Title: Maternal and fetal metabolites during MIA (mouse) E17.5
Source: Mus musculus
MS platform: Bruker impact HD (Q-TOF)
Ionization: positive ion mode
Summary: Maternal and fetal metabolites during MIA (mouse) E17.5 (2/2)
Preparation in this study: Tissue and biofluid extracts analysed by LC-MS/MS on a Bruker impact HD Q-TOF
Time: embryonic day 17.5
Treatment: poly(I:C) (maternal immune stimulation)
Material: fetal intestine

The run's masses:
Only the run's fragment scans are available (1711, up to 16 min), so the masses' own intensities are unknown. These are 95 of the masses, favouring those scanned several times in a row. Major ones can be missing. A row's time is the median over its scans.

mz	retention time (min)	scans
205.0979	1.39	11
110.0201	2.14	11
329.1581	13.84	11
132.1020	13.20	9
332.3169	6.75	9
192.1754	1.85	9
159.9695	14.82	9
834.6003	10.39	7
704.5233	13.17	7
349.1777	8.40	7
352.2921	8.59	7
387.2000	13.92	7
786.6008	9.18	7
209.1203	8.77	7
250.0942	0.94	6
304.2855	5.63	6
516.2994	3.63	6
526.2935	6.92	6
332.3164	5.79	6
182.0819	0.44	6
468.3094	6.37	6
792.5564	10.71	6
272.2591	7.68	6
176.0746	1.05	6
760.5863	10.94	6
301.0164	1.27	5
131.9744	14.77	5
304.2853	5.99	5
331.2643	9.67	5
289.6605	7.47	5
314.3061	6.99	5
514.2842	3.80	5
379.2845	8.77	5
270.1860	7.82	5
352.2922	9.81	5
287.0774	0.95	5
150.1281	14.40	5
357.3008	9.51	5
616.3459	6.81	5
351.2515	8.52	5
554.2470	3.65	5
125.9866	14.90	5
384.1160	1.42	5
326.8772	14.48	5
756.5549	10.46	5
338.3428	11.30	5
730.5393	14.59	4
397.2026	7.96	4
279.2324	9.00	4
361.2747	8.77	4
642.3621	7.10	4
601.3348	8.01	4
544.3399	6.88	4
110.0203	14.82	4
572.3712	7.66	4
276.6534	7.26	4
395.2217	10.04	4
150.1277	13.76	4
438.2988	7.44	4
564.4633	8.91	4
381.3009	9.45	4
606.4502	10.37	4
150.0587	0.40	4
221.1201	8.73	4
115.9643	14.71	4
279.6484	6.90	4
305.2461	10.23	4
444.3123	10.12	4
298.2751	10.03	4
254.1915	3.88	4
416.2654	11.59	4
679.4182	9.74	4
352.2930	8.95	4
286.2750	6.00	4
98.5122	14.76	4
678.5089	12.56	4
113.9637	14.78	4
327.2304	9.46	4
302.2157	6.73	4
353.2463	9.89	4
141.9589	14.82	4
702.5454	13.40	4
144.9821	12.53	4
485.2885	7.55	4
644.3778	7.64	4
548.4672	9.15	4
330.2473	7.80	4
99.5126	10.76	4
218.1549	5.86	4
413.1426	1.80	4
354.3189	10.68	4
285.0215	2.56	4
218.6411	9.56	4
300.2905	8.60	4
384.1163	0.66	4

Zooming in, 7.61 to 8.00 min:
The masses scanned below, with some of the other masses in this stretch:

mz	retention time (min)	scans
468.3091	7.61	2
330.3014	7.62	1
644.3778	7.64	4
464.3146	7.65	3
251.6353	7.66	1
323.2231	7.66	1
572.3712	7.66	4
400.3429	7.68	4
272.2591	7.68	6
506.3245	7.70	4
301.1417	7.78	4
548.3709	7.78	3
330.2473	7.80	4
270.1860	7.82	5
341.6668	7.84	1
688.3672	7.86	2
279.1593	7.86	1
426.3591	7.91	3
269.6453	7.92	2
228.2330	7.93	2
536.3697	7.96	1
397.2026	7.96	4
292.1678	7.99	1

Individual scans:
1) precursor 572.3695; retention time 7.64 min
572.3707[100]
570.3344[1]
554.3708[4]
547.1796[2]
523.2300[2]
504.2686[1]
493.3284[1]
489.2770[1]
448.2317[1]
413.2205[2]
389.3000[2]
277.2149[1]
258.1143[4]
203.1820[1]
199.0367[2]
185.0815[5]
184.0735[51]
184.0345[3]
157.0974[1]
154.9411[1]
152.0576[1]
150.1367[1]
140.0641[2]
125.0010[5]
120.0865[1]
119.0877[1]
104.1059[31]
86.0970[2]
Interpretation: lysophosphatidylcholine; LPC 22:4; C30H54NO7P; [M+H]+.
Peak formulas, by exact mass: 572.3707: C30H55NO7P+ (precursor); 258.1143: C15H16NO3+; 185.0815: C9H13O4+; 184.0735: C5H15NO4P+; 125.0010: C2H6O4P+; 86.0970: C5H12N+

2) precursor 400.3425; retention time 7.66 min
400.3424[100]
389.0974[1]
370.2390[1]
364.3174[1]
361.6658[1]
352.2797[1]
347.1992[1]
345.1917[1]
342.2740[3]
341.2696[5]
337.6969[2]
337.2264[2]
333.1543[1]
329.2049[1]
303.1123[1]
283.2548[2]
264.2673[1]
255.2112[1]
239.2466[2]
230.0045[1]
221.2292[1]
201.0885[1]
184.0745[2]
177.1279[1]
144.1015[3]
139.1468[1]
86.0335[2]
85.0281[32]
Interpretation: acylcarnitine; CAR 16:0; C23H45NO4; [M+H]+.
Peak formulas, by exact mass: 400.3424: C23H46NO4+ (precursor); 341.2696: C20H37O4+ loss of C3H9N; 264.2673: C18H34N+; 144.1015: C7H14NO2+; 85.0281: C4H5O2+

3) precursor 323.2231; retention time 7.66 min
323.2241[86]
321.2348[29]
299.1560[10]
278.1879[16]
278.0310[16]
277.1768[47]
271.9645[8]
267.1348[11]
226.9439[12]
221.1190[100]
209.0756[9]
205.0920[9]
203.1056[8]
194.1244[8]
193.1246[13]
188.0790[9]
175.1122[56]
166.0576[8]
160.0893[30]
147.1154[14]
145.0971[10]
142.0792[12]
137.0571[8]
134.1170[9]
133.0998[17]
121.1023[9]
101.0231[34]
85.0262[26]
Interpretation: Ion formula probably C19H31O4+. Confidence 0.81.
Peak formulas, by exact mass: 323.2241: C19H31O4+ (precursor); 278.1879: C17H26O3+•; 221.1190: C13H17O3+; 175.1122: C12H15O+; 160.0893: C11H12O+•; 121.1023: C9H13+; 101.0231: C4H5O3+

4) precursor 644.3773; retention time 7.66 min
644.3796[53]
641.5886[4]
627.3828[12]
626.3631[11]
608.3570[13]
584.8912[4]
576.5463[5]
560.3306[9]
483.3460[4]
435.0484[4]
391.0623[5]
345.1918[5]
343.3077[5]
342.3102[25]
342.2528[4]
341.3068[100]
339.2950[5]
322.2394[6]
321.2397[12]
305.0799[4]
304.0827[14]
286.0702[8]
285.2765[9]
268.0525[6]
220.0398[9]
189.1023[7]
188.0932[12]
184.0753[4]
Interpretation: Ion formula probably C29H59NO12P+. Confidence 0.55.
Peak formulas, by exact mass: 644.3796: C29H59NO12P+ (precursor); 608.3570: C29H55NO10P+ loss of 2 H2O; 483.3460: C24H52O7P+; 345.1918: C17H29O7+; 341.3068: C21H41O3+; 322.2394: C19H32NO3+; 304.0827: C15H14NO6+; 188.0932: C8H14NO4+; 184.0753: C12H10NO+
Ranked candidates for C29H58NO12P [M+H]+: CCCCCCCCCCCCCCCCCC(=O)OC(CO)COP(=O)(O)OCCNCC1(O)OCC(O)C(O)C1O, p=14%; CCCCCCCCCCCCCCCCCC(=O)OCC(O)COP(=O)(O)OCCNCC1(O)OCC(O)C(O)C1O, p=9%; none of these, p=77%

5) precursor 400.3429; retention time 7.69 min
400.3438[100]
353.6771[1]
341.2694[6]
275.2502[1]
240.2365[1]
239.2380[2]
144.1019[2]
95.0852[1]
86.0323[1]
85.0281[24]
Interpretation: Lipid: CAR 16:0 (C23H45NO4, [M+H]+).
Peak formulas, by exact mass: 400.3438: C23H46NO4+ (precursor); 341.2694: C20H37O4+ loss of C3H9N; 239.2380: C16H31O+; 144.1019: C7H14NO2+; 95.0852: C7H11+; 85.0281: C4H5O2+

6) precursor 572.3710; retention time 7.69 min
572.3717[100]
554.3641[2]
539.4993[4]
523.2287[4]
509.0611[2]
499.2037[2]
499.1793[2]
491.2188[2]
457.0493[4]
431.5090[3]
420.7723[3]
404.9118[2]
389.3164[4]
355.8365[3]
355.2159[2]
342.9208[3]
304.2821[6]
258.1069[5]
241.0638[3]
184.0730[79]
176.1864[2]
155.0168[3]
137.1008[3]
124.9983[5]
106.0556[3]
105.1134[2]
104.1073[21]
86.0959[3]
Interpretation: Fragments are those of a lysophosphatidylcholine. Mass fits LPC 22:4, C30H54NO7P, as [M+H]+.
Peak formulas, by exact mass: 572.3717: C30H55NO7P+ (precursor); 389.3164: C22H46O3P+; 184.0730: C5H15NO4P+; 104.1073: C5H14NO+

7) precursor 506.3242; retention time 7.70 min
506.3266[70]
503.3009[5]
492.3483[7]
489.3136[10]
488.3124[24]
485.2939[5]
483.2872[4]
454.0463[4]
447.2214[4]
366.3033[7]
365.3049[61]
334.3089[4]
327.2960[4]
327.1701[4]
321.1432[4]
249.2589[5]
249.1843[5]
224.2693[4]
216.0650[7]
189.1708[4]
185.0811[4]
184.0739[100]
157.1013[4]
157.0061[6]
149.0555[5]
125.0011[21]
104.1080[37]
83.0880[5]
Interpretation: The ion is C25H49NO7P+. Confidence 1.00. Class: Glycerophospholipids.
Peak formulas, by exact mass: 506.3266: C25H49NO7P+ (precursor); 488.3124: C25H47NO6P+ loss of H2O; 366.3033: C22H40NO3+; 365.3049: C23H41O3+; 334.3089: C22H40NO+; 249.2589: C18H33+; 249.1843: C16H25O2+; 185.0811: C9H13O4+; 184.0739: C5H15NO4P+; 157.1013: C12H13+; 157.0061: C6H6O3P+; 125.0011: C2H6O4P+; 104.1080: C5H14NO+

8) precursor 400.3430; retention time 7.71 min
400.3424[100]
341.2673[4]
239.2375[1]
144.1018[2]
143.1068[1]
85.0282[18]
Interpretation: [M+H]+ of CAR 16:0, C23H45NO4 (rule-based lipid annotation).
Peak formulas, by exact mass: 400.3424: C23H46NO4+ (precursor); 341.2673: C20H37O4+ loss of C3H9N; 239.2375: C16H31O+; 144.1018: C7H14NO2+; 85.0282: C4H5O2+

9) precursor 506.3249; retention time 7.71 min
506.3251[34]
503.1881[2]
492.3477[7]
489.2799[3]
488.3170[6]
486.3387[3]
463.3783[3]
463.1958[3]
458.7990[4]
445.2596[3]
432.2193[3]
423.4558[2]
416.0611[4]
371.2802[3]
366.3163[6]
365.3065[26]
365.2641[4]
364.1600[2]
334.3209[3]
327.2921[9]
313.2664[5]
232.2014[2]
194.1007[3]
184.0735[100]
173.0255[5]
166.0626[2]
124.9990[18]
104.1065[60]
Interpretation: The ion is C25H49NO7P+. Confidence 0.99. Class: Glycerophospholipids.
Peak formulas, by exact mass: 506.3251: C25H49NO7P+ (precursor); 488.3170: C25H47NO6P+ loss of H2O; 366.3163: C19H45NO3P+; 365.3065: C23H41O3+; 184.0735: C5H15NO4P+; 124.9990: C2H6O4P+; 104.1065: C5H14NO+

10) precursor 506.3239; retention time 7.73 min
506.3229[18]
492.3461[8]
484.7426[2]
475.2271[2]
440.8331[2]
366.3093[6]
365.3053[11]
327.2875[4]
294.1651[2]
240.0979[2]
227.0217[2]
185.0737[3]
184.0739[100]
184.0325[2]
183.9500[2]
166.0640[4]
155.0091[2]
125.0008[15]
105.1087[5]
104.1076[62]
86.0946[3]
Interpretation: The ion is C25H49NO7P+. Confidence 0.99. Class: Glycerophospholipids.
Peak formulas, by exact mass: 506.3229: C25H49NO7P+ (precursor); 365.3053: C23H41O3+; 184.0739: C5H15NO4P+; 125.0008: C2H6O4P+; 104.1076: C5H14NO+

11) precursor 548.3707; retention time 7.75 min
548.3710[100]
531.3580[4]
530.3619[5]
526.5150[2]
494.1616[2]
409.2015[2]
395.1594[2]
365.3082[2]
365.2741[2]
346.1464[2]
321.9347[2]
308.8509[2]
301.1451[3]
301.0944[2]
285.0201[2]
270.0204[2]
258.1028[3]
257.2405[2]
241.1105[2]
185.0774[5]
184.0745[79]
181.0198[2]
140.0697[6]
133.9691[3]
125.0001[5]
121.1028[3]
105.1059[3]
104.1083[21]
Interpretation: Lipid: LPC 20:2 (C28H54NO7P, [M+H]+).
Peak formulas, by exact mass: 548.3710: C28H55NO7P+ (precursor); 530.3619: C28H53NO6P+ loss of H2O; 184.0745: C5H15NO4P+; 125.0001: C2H6O4P+; 104.1083: C5H14NO+

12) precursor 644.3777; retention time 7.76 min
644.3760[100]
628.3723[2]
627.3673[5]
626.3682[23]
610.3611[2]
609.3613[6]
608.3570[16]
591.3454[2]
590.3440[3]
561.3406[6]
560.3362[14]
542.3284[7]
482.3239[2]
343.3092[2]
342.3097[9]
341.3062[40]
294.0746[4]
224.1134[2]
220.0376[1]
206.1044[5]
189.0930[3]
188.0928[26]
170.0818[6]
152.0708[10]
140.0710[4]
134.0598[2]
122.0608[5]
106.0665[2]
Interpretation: C29H59NO12P+; most likely C29H58NO12P as [M+H]+. No structure assigned. Confidence 0.93. Class: Glycerophospholipids.
Peak formulas, by exact mass: 644.3760: C29H59NO12P+ (precursor); 626.3682: C29H57NO11P+ loss of H2O; 608.3570: C29H55NO10P+ loss of 2 H2O; 590.3440: C29H53NO9P+ loss of 3 H2O; 560.3362: C28H51NO8P+; 542.3284: C28H49NO7P+; 482.3239: C23H49NO7P+; 341.3062: C21H41O3+; 224.1134: C8H18NO6+; 188.0928: C8H14NO4+; 170.0818: C8H12NO3+; 152.0708: C8H10NO2+; 140.0710: C7H10NO2+; 134.0598: C8H8NO+; 122.0608: C7H8NO+
Ranked candidates for C29H58NO12P [M+H]+: CCCCCCCCCCCCCCCCCC(=O)OCC(O)COP(=O)(O)OCCNCC1(O)OCC(O)C(O)C1O, p=18%; CCCCCCCCCCCCCCCCCC(=O)OC(CO)COP(=O)(O)OCCNCC1(O)OCC(O)C(O)C1O, p=17%; none of these, p=65%

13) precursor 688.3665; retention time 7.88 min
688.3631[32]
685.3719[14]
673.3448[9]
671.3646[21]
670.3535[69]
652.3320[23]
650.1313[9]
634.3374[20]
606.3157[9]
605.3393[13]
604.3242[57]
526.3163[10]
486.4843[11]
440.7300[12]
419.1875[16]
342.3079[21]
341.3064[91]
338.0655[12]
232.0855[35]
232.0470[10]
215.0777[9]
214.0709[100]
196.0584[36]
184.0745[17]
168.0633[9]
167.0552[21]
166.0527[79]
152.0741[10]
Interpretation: Formula C39H47F2N5O4 ([M+H]+), rings plus double bonds: 18. No structure assigned.
Peak formulas, by exact mass: 688.3631: C39H48F2N5O4+ (precursor); 671.3646: C39H47F2N5O3+•; 670.3535: C39H46F2N5O3+ loss of H2O; 634.3374: C39H42F2N5O+ loss of 3 H2O; 215.0777: C7H11N4O4+; 214.0709: C7H10N4O4+•; 196.0584: C10H8F2NO+; 168.0633: C9H8F2N+

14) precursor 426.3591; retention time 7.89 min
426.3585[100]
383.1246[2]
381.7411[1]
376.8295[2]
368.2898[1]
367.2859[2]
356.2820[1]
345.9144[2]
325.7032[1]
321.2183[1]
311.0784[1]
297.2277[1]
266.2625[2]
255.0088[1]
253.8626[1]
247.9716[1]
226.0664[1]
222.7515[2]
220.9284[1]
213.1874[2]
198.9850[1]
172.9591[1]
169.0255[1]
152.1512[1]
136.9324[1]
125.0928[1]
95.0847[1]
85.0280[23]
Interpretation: The ion is C25H48NO4+. Confidence 0.97. Class: Fatty Acyls.
Peak formulas, by exact mass: 426.3585: C25H48NO4+ (precursor); 367.2859: C22H39O4+ loss of C3H9N; 356.2820: C20H38NO4+ loss of C5H10; 95.0847: C7H11+; 85.0280: C4H5O2+

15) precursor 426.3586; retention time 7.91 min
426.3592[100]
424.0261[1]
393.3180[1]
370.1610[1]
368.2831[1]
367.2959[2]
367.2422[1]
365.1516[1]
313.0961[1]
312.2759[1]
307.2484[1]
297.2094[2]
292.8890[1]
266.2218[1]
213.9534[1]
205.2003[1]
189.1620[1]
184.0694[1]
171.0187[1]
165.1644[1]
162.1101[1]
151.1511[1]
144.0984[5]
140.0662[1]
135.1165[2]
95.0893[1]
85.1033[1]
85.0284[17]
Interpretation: The ion is C25H48NO4+. Confidence 0.99. Class: Fatty Acyls.
Peak formulas, by exact mass: 426.3592: C25H48NO4+ (precursor); 165.1644: C12H21+; 135.1165: C10H15+; 85.0284: C4H5O2+

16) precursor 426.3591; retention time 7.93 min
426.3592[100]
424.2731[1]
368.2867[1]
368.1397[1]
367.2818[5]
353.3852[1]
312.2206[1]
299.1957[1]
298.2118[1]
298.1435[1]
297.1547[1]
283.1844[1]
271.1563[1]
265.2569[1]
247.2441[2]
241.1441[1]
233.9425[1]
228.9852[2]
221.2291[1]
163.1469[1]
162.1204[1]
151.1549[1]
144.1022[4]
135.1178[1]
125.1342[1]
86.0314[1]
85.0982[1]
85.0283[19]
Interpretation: Fragments are those of a acylcarnitine. Mass fits CAR 18:1, C25H47NO4, as [M+H]+.
Peak formulas, by exact mass: 426.3592: C25H48NO4+ (precursor); 247.2441: C18H31+; 241.1441: C13H21O4+; 144.1022: C7H14NO2+; 85.0283: C4H5O2+

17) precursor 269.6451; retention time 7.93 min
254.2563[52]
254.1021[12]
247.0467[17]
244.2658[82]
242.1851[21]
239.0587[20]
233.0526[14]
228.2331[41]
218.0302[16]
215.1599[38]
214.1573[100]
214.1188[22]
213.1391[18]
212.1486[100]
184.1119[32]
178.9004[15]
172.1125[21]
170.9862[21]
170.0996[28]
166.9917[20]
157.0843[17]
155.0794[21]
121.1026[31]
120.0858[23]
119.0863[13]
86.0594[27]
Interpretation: Unassigned.

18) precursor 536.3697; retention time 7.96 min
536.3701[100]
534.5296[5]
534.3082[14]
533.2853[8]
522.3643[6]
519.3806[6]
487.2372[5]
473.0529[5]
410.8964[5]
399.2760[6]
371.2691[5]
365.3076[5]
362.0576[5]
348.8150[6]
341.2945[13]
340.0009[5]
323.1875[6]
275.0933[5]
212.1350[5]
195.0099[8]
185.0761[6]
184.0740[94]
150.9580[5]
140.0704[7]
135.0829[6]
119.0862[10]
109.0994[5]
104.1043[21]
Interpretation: Probably LPC 19:1, C27H54NO7P, as [M+H]+. Confidence 0.74.
Peak formulas, by exact mass: 536.3701: C27H55NO7P+ (precursor); 371.2691: C21H40O3P+; 365.3076: C23H41O3+; 184.0740: C5H15NO4P+; 140.0704: C7H10NO2+; 119.0862: C9H11+

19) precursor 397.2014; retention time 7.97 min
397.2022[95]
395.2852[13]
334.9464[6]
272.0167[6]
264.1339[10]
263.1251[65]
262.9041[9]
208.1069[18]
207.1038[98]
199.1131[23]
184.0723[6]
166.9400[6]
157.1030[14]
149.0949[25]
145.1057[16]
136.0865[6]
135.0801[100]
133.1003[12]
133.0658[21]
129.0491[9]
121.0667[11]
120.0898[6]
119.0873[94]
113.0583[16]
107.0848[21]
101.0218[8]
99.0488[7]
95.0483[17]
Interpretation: Ion formula probably C24H29O5+. This scan alone may not settle the call.

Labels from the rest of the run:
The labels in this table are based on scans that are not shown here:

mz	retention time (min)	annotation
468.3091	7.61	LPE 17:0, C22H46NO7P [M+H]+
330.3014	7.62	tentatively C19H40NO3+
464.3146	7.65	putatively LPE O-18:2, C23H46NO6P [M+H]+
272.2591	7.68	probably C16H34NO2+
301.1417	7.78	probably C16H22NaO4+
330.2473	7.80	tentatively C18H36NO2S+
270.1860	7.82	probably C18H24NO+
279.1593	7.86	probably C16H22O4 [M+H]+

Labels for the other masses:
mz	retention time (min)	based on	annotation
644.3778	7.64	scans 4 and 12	probably C29H58NO12P [M+H]+
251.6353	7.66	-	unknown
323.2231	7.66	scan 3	tentatively C19H31O4+
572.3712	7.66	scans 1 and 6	LPC 22:4, C30H54NO7P [M+H]+
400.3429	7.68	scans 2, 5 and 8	CAR 16:0, C23H45NO4 [M+H]+
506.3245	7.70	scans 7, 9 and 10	C25H49NO7P+
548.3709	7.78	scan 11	LPC 20:2, C28H54NO7P [M+H]+
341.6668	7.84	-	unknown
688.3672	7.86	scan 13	probably C39H47F2N5O4 [M+H]+
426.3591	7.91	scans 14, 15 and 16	CAR 18:1, C25H47NO4 [M+H]+
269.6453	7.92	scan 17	unknown
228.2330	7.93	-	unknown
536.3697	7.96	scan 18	likely LPC 19:1, C27H54NO7P [M+H]+
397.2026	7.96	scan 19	tentatively C24H29O5+
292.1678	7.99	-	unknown